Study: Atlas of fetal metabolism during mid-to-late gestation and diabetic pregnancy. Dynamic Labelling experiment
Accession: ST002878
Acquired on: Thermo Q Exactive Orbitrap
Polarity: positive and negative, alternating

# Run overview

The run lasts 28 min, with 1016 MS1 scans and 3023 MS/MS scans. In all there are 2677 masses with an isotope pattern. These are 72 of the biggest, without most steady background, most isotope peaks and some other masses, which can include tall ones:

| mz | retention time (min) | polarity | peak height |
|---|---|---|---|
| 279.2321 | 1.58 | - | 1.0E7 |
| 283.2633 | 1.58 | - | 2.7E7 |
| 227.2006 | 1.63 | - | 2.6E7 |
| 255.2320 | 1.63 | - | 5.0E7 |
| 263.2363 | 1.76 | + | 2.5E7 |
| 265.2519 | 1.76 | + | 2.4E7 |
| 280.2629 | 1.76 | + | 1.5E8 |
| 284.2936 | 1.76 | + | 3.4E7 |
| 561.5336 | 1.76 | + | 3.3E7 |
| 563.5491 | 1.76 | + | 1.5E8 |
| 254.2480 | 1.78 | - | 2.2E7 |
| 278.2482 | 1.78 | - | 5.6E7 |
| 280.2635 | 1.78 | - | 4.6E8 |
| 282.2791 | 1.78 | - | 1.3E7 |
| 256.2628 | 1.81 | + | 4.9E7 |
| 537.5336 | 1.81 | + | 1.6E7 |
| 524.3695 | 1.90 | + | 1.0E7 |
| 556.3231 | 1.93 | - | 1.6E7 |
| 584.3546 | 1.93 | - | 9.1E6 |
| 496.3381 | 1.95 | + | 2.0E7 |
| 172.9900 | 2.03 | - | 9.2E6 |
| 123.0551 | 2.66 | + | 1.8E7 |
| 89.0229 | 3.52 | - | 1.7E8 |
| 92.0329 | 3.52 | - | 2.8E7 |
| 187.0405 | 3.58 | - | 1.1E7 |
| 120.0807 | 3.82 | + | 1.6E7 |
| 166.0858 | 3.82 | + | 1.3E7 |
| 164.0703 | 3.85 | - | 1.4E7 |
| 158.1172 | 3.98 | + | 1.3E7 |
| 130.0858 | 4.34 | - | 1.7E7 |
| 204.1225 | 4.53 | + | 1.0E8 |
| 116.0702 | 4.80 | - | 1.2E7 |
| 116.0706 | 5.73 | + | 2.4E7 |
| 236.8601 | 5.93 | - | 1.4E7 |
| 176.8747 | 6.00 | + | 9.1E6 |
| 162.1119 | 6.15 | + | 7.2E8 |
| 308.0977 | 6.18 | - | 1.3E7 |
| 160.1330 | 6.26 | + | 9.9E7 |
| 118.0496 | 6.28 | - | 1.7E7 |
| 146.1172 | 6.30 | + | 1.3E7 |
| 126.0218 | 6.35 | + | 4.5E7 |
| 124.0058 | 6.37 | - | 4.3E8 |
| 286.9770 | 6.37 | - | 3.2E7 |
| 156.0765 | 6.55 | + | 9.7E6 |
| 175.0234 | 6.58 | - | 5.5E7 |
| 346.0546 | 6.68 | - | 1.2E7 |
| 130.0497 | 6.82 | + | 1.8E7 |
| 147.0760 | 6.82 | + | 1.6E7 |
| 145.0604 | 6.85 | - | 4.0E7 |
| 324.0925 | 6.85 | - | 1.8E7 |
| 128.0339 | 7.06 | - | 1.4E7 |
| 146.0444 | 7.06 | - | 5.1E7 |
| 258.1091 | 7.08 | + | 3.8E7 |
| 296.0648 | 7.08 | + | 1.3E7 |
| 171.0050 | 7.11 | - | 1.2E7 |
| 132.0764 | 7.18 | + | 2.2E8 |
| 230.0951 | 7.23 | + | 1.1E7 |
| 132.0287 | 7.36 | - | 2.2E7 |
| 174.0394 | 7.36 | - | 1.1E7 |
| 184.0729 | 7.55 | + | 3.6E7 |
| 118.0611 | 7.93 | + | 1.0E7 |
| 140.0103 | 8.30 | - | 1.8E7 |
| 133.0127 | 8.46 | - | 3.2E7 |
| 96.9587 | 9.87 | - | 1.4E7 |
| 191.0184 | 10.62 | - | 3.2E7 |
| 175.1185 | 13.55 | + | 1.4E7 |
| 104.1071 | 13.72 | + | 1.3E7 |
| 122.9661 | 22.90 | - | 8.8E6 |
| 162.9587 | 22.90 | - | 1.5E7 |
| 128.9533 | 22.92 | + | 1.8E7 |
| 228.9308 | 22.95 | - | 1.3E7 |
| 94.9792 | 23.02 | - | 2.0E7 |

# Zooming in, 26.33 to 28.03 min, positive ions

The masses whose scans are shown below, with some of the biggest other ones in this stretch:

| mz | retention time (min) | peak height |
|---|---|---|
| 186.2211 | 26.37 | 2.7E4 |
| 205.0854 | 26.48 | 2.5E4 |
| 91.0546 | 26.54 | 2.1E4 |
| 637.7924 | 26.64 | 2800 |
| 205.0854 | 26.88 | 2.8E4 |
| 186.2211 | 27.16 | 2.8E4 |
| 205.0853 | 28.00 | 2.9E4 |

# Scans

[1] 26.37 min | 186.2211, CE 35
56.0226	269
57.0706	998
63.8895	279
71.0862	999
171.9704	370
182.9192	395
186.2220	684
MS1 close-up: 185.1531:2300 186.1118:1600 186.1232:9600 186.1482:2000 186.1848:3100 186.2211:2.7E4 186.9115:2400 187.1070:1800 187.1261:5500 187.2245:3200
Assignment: Ion formula C12H28N+; adduct and structure open. Class: Organonitrogen compounds.
Fragment ions: 186.2220: precursor; 71.0862: C5H11+; 57.0706: C4H9+

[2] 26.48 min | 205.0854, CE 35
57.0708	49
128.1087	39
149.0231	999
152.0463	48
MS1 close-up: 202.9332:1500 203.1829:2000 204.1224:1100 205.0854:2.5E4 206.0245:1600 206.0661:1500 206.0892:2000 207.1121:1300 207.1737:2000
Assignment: Ion formula C12H13O3+; adduct and structure open.
Fragment ions: 149.0231: C8H5O3+ loss of C4H8; 57.0708: C4H9+

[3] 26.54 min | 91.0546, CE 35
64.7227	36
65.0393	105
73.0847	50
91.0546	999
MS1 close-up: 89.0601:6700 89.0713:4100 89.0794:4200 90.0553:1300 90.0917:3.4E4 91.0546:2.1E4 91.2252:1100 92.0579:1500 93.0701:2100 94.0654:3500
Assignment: Tentative composition C7H7+.
Fragment ions: 91.0546: precursor; 65.0393: C5H5+ loss of C2H2

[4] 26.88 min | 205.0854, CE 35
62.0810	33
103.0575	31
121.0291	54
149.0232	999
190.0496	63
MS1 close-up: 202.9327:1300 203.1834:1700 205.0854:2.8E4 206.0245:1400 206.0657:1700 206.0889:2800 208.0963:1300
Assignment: Ion formula C12H13O3+; adduct and structure open.
Candidates for C12H14O4 [M+H-H2O]+, with the chance of each: Diethyl phthalate, CCOC(=O)c1ccccc1C(=O)OCC 24%; none of these 76%
Fragment ions: 149.0232: C8H5O3+ loss of C4H8; 121.0291: C7H5O2+ loss of C5H8O

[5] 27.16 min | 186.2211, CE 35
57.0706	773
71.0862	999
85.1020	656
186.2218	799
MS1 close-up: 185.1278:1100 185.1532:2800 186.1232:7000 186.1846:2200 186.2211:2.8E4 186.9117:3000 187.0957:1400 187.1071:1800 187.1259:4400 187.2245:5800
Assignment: Ion formula C12H28N+; adduct and structure open.
Fragment ions: 186.2218: precursor; 85.1020: C6H13+; 71.0862: C5H11+; 57.0706: C4H9+

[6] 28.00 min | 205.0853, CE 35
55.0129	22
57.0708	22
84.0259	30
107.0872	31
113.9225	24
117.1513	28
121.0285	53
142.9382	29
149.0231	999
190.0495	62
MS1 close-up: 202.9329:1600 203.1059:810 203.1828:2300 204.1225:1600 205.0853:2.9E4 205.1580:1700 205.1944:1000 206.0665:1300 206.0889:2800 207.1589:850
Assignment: [M+H-H2O]+ of C12H14O4; probably Monobutyl phthalate, CCCCOC(=O)c1ccccc1C(=O)O or a near isomer.
Candidates for C12H14O4 [M+H-H2O]+, with the chance of each: Monobutyl phthalate, CCCCOC(=O)c1ccccc1C(=O)O 40%; none of these 60%
Fragment ions: 149.0231: C8H5O3+ loss of C4H8; 121.0285: C7H5O2+ loss of C5H8O

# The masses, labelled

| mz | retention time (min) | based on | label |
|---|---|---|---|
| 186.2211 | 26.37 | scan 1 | C12H28N+ |
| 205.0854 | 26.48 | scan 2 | C12H13O3+ |
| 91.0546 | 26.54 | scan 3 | tentatively C7H7+ |
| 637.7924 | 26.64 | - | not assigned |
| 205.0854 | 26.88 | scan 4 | C12H13O3+ |
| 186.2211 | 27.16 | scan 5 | C12H28N+ |
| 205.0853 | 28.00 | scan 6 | likely Monobutyl phthalate or an isomer, C12H14O4 [M+H-H2O]+, usually a lab contaminant |